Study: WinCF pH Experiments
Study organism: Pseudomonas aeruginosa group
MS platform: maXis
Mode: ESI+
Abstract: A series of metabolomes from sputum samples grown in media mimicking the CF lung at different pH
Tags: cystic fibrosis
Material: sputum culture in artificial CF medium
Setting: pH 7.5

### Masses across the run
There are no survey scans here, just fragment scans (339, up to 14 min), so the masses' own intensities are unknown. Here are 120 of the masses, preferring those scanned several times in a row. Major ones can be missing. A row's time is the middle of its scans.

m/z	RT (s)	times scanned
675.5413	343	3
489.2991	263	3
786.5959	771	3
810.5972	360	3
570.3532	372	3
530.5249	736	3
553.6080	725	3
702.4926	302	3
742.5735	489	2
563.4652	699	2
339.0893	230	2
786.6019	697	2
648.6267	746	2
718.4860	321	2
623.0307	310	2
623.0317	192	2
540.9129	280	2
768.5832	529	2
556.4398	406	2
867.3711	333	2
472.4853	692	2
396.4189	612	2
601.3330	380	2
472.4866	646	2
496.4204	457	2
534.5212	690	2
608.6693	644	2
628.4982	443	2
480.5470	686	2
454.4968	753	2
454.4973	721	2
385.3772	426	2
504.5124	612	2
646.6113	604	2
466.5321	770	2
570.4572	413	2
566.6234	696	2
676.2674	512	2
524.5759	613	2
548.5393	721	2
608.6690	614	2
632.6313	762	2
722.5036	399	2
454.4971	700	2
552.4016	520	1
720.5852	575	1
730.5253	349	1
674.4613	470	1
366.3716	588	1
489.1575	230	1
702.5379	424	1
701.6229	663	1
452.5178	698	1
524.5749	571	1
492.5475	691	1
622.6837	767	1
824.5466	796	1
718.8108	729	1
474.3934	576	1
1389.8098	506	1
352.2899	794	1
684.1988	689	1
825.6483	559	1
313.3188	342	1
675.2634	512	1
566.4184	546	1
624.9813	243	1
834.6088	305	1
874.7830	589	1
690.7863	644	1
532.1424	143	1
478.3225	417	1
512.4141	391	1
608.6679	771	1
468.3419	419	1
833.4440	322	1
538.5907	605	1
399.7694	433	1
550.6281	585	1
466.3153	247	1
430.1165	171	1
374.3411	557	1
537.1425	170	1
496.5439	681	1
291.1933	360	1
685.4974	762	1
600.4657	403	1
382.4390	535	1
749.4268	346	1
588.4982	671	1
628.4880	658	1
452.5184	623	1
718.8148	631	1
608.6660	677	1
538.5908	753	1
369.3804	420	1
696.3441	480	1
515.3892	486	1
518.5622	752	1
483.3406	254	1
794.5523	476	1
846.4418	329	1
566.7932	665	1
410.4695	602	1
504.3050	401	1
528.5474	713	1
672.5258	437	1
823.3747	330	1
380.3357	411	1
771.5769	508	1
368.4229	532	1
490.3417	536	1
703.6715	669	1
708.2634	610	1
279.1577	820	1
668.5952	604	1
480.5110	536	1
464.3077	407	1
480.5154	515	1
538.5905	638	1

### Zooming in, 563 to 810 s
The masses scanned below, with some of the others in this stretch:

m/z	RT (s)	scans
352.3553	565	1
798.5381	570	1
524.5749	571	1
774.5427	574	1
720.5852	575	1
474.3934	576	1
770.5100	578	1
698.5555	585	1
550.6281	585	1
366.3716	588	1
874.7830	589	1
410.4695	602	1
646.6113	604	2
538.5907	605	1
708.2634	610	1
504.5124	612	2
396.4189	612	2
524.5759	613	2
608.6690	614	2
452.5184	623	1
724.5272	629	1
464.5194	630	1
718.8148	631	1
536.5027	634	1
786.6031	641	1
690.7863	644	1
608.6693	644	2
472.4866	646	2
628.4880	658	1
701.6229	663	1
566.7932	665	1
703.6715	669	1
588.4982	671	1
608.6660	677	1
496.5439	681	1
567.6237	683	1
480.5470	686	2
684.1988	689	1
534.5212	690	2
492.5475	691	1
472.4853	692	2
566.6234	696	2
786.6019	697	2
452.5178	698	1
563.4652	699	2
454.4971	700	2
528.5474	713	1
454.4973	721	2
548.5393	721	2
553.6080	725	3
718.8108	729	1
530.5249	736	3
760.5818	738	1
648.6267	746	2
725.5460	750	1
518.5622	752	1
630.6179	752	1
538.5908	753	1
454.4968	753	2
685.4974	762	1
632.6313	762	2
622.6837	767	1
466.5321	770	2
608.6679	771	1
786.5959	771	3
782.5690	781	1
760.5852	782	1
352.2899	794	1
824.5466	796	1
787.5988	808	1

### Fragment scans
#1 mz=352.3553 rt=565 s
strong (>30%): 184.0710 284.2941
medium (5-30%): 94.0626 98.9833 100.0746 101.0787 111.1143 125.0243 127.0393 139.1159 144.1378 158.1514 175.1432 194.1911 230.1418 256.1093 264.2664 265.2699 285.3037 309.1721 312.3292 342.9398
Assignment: Fragments with one fitting formula: 127.0393 C6H7O3+.

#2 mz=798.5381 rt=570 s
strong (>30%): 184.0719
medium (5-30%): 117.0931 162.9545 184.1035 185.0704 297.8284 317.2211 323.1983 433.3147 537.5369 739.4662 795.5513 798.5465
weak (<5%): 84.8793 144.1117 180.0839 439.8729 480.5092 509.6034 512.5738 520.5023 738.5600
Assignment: Best ion formula, uncertain: C45H78NNaO7P+. This ion alone may not settle the call.
Annotated peaks: 317.2211 C15H35NaO3P+ | 739.4662 C42H69NaO7P+ | 798.5465 C45H78NNaO7P+ (precursor)

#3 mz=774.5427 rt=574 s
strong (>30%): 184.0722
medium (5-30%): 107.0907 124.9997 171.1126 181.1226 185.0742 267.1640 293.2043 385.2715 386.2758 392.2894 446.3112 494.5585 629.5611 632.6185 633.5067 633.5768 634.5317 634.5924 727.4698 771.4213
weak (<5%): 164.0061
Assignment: Best ion formula, uncertain: C45H77NO7P+.
Annotated peaks: 124.9997 C2H6O4P+ | 181.1226 C11H17O2+ | 184.0722 C5H15NO4P+ | 392.2894 C20H43NO4P+ | 634.5317 C39H73NO3P+ | 634.5924 C44H76NO+

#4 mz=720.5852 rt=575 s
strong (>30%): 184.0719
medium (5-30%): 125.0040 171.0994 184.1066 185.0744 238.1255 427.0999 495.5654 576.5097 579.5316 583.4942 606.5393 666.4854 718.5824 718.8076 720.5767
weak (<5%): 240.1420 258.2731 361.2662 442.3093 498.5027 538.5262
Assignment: Tentatively the lipid PC O-32:0 (C40H82NO7P, [M+H]+). A better scan would help confirm this.
Annotated peaks: 184.0719 C5H15NO4P+ | 576.5097 C33H71NO4P+ | 579.5316 C37H71O4+

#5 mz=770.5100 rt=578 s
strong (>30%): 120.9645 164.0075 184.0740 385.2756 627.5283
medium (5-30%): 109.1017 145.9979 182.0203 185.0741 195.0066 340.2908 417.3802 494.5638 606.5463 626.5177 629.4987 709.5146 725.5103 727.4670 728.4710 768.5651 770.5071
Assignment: Fragments with one fitting formula: 109.1017 C8H13+.

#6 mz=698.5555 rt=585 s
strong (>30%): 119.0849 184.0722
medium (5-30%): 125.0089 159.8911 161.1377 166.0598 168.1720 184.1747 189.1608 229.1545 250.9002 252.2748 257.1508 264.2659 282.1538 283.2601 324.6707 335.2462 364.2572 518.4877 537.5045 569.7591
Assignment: Fragments with one fitting formula: 119.0849 C9H11+.

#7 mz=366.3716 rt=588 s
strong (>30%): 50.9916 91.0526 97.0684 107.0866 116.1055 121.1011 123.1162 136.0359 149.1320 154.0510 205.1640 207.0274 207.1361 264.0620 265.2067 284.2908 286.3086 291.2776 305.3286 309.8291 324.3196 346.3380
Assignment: Fragments with one fitting formula: 149.1320 C11H17+, 123.1162 C9H15+, 121.1011 C9H13+.

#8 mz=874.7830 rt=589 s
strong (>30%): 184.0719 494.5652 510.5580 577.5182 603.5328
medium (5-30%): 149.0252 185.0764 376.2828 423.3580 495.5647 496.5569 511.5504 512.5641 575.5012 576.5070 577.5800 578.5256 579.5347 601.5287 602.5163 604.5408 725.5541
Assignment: Precursor ion composition C55H104NO6+; no structure assigned.
Annotated peaks: 376.2828 C23H38NO3+ | 494.5652 C34H72N+ | 510.5580 C34H72NO+ | 575.5012 C37H67O4+ | 576.5070 C37H68O4+• | 577.5182 C37H69O4+ | 579.5347 C37H71O4+ | 602.5163 C38H68NO4+ | 603.5328 C39H71O4+ | 604.5408 C39H72O4+•

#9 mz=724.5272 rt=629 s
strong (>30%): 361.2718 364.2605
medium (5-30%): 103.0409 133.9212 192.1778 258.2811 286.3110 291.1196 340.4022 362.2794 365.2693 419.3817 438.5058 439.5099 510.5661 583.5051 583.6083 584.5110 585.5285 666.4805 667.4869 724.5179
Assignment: The ion is C41H75NO7P+.
Annotated peaks: 286.3110 C18H40NO+ | 361.2718 C23H37O3+ | 362.2794 C19H41NO3P+ | 364.2605 C18H39NO4P+ | 365.2693 C22H37O4+ | 583.5051 C39H67O3+ | 666.4805 C38H69NO6P+

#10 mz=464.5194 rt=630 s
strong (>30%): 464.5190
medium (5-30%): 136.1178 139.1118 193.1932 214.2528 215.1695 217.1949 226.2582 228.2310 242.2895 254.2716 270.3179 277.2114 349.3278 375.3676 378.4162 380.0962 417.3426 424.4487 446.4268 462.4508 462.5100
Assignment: Best ion formula, uncertain: C32H66N+. A better scan would help confirm this. Some main peaks are unassigned, so the spectrum may be mixed.

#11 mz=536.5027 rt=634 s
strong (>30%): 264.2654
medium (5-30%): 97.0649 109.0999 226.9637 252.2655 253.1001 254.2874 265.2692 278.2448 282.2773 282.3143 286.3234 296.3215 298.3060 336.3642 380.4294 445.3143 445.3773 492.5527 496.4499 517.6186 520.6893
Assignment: The ion is C34H66NO3+. A better scan would help confirm this. Some main peaks are unassigned, so the spectrum may be mixed.

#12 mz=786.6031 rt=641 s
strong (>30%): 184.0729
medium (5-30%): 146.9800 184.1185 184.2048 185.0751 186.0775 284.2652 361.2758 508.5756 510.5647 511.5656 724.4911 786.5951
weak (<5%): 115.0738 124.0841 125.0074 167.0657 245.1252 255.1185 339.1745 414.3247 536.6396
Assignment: The ion is C44H85NO8P+. Likely class: Glycerophospholipids. A better scan would help confirm this.
Annotated peaks: 184.0729 C5H15NO4P+ | 184.2048 C12H26N+ | 786.5951 C44H85NO8P+ (precursor)

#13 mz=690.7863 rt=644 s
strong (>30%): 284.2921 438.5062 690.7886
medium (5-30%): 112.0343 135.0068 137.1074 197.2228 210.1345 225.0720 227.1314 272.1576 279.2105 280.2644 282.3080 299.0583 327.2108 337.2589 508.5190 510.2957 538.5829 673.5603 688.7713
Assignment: Best ion formula, uncertain: C48H100N+. Some main peaks are unassigned, so the spectrum may be mixed.

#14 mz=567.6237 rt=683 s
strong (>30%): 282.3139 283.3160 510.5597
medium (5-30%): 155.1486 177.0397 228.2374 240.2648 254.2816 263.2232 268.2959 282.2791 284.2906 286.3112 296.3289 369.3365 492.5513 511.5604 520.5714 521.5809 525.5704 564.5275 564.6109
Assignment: Neutral losses: C2H6O to 521.5809.

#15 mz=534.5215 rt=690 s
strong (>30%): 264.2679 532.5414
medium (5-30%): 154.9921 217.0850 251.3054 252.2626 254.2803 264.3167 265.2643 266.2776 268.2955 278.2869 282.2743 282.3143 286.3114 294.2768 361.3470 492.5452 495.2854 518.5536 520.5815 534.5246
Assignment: Fragments are those of a ceramide. Mass fits Cer 18:1;O2/17:0, C35H69NO3, as [M+H-H2O]+. Double-bond positions are not determined.
Annotated peaks: 264.2679 C18H34N+ | 282.3143 C19H40N+ | 286.3114 C18H40NO+ | 294.2768 C19H36NO+ | 361.3470 C25H45O+ | 534.5246 C35H68NO2+ (precursor)

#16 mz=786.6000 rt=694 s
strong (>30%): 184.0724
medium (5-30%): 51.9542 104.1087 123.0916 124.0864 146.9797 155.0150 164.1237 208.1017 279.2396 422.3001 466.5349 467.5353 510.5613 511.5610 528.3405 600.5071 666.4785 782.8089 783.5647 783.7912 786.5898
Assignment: The ion is C44H85NO8P+.
Annotated peaks: 184.0724 C5H15NO4P+ | 422.3001 C21H45NO5P+ | 466.5349 C32H68N+ | 510.5613 C34H72NO+ | 600.5071 C35H71NO4P+

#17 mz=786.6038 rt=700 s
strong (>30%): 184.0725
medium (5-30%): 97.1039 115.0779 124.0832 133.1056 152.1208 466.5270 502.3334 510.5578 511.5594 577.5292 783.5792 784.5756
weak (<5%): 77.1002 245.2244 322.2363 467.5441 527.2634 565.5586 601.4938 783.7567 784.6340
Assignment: Level 3: PC 36:2 | C44H84NO8P | [M+H]+.
Annotated peaks: 184.0725 C5H15NO4P+ | 322.2363 C19H32NO3+ | 510.5578 C34H72NO+ | 577.5292 C34H74O4P+ | 601.4938 C35H70O5P+

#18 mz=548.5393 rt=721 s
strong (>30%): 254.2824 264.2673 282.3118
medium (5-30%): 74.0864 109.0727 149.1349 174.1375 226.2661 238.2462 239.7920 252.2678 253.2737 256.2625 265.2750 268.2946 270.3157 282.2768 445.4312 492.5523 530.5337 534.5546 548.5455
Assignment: Lipid: Cer 18:1;O2/18:0 (C36H71NO3, [M+H-H2O]+). Double-bond positions are not determined.
Annotated peaks: 252.2678 C17H34N+ | 254.2824 C17H36N+ | 256.2625 C16H34NO+ | 264.2673 C18H34N+ | 270.3157 C18H40N+ | 492.5523 C34H70N+ | 548.5455 C36H70NO2+ (precursor)

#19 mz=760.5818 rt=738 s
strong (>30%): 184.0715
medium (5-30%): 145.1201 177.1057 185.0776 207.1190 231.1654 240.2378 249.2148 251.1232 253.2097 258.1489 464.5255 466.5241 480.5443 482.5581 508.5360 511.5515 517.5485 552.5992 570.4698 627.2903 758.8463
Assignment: [M+H]+ of PC 34:1, C42H82NO8P (rule-based lipid annotation). Only the total of carbons and double bonds is known.
Annotated peaks: 258.1489 C16H20NO2+

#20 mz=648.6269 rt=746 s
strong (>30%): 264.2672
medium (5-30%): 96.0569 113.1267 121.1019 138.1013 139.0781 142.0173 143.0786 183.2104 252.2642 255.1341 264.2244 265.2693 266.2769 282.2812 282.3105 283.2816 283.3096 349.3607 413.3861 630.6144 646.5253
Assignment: Lipid: Cer 18:1;O2/24:1 (C42H81NO3, [M+H]+).
Annotated peaks: 121.1019 C9H13+ | 183.2104 C13H27+ | 264.2672 C18H34N+ | 630.6144 C42H80NO2+

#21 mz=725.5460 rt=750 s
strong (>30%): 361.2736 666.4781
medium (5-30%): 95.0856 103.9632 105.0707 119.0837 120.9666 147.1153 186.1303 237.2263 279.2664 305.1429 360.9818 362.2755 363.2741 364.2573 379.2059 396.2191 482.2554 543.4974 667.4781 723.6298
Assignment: Fragments with one fitting formula: 105.0707 C8H9+, 95.0856 C7H11+.

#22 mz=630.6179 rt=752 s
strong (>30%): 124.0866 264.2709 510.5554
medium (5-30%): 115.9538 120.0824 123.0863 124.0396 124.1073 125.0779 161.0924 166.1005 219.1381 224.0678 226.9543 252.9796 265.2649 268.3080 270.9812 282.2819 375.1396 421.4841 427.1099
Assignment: The ion is C42H80NO2+. A better scan would help confirm this. Some main peaks are unassigned, so the spectrum may be mixed.

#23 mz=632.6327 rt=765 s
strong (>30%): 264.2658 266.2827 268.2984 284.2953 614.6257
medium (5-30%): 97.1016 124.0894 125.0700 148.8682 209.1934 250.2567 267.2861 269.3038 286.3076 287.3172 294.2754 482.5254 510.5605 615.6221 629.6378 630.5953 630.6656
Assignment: [M+H-H2O]+ of Cer 18:1;O2/24:0, C42H83NO3 (rule-based lipid annotation).
Annotated peaks: 97.1016 C7H13+ | 266.2827 C18H36N+ | 268.2984 C18H38N+ | 284.2953 C18H38NO+ | 510.5605 C34H72NO+ | 614.6257 C42H80NO+

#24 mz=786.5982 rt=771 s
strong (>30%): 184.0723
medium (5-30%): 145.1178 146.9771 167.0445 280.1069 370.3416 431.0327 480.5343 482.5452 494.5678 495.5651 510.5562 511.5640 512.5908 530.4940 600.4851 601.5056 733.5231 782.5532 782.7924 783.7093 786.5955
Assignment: The ion is C44H85NO8P+. Likely class: Glycerophospholipids.
Annotated peaks: 184.0723 C5H15NO4P+ | 494.5678 C34H72N+ | 530.4940 C35H64NO2+ | 786.5955 C44H85NO8P+ (precursor)

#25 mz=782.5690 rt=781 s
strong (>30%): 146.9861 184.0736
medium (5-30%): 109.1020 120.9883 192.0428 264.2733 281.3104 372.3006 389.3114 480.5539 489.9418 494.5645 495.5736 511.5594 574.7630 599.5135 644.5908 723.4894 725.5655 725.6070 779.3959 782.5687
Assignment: The ion is C42H82NNaO8P+. Likely class: Glycerophospholipids. This ion alone may not settle the call.
Annotated peaks: 109.1020 C8H13+ | 494.5645 C34H72N+ | 644.5908 C40H79NNaO3+ | 723.4894 C39H73NaO8P+ | 782.5687 C42H82NNaO8P+ (precursor)

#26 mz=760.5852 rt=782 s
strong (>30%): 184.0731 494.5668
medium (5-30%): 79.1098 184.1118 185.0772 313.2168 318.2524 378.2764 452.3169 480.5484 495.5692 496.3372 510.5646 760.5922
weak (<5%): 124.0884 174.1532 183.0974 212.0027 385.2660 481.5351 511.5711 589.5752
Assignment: Fragments are those of a phosphatidylcholine. Mass fits PC 34:1, C42H82NO8P, as [M+H]+.
Annotated peaks: 184.0731 C5H15NO4P+ | 184.1118 C13H14N+ | 313.2168 C21H29O2+ | 480.5484 C33H70N+ | 481.5351 C33H69O+ | 494.5668 C34H72N+ | 496.3372 C24H51NO7P+ | 760.5922 C42H83NO8P+ (precursor)

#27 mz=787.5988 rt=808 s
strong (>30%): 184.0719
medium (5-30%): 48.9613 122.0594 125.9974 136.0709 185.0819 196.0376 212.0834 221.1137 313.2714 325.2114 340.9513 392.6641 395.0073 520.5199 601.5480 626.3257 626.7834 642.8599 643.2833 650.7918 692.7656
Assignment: Best ion formula, uncertain: C43H84N2O8P+.
Annotated peaks: 122.0594 C7H8NO+ | 184.0719 C5H15NO4P+ | 185.0819 C9H13O4+ | 196.0376 C5H11NO5P+ | 221.1137 C8H17N2O5+ | 313.2714 C19H37O3+

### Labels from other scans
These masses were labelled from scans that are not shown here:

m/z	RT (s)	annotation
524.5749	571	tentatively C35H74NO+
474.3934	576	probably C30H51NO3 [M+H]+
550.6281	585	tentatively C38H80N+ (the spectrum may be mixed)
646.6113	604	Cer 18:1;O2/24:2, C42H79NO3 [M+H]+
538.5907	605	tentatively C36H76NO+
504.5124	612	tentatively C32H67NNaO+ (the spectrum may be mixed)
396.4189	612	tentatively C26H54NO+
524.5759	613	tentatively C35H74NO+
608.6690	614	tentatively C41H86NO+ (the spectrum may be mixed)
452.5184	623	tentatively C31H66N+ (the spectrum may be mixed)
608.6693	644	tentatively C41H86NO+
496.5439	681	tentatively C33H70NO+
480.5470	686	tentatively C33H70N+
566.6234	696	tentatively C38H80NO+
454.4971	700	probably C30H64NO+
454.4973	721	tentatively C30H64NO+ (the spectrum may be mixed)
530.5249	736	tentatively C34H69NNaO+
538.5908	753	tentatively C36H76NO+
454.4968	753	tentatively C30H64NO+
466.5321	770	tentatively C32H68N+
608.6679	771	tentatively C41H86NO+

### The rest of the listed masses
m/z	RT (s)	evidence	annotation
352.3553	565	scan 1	unassigned
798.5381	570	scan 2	tentatively C45H78NNaO7P+
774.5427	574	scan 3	tentatively C45H77NO7P+
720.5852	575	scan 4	tentatively PC O-32:0, C40H82NO7P [M+H]+
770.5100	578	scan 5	unassigned
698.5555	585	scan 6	unassigned
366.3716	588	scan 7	unassigned
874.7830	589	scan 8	C55H104NO6+
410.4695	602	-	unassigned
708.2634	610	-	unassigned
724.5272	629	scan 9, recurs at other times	C41H75NO7P+ (perhaps background, or a peak's tail)
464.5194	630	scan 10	tentatively C32H66N+ (the spectrum may be mixed)
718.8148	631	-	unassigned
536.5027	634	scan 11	probably C34H66NO3+ (the spectrum may be mixed)
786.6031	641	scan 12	probably C44H85NO8P+
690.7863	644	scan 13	tentatively C48H100N+ (the spectrum may be mixed)
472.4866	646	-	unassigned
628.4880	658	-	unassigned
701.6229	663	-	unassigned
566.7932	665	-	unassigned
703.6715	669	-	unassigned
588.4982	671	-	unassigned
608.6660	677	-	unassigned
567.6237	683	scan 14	unassigned
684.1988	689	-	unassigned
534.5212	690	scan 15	Cer 18:1;O2/17:0, C35H69NO3 [M+H-H2O]+
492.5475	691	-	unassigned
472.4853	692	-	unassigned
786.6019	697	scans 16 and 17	PC 36:2, C44H84NO8P [M+H]+
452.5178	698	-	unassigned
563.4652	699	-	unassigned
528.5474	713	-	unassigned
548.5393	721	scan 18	Cer 18:1;O2/18:0, C36H71NO3 [M+H-H2O]+
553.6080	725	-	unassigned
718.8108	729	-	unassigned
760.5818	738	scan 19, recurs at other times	PC 34:1, C42H82NO8P [M+H]+ (perhaps background, or a peak's tail)
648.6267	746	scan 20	Cer 18:1;O2/24:1, C42H81NO3 [M+H]+
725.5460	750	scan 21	unassigned
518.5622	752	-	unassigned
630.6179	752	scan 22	probably C42H80NO2+ (the spectrum may be mixed)
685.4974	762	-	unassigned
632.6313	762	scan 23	Cer 18:1;O2/24:0, C42H83NO3 [M+H-H2O]+
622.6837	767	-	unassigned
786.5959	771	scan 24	C44H85NO8P+
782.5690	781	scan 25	probably C42H82NNaO8P+
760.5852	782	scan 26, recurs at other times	PC 34:1, C42H82NO8P [M+H]+ (perhaps background, or a peak's tail)
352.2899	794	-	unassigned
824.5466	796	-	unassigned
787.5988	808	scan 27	tentatively C43H84N2O8P+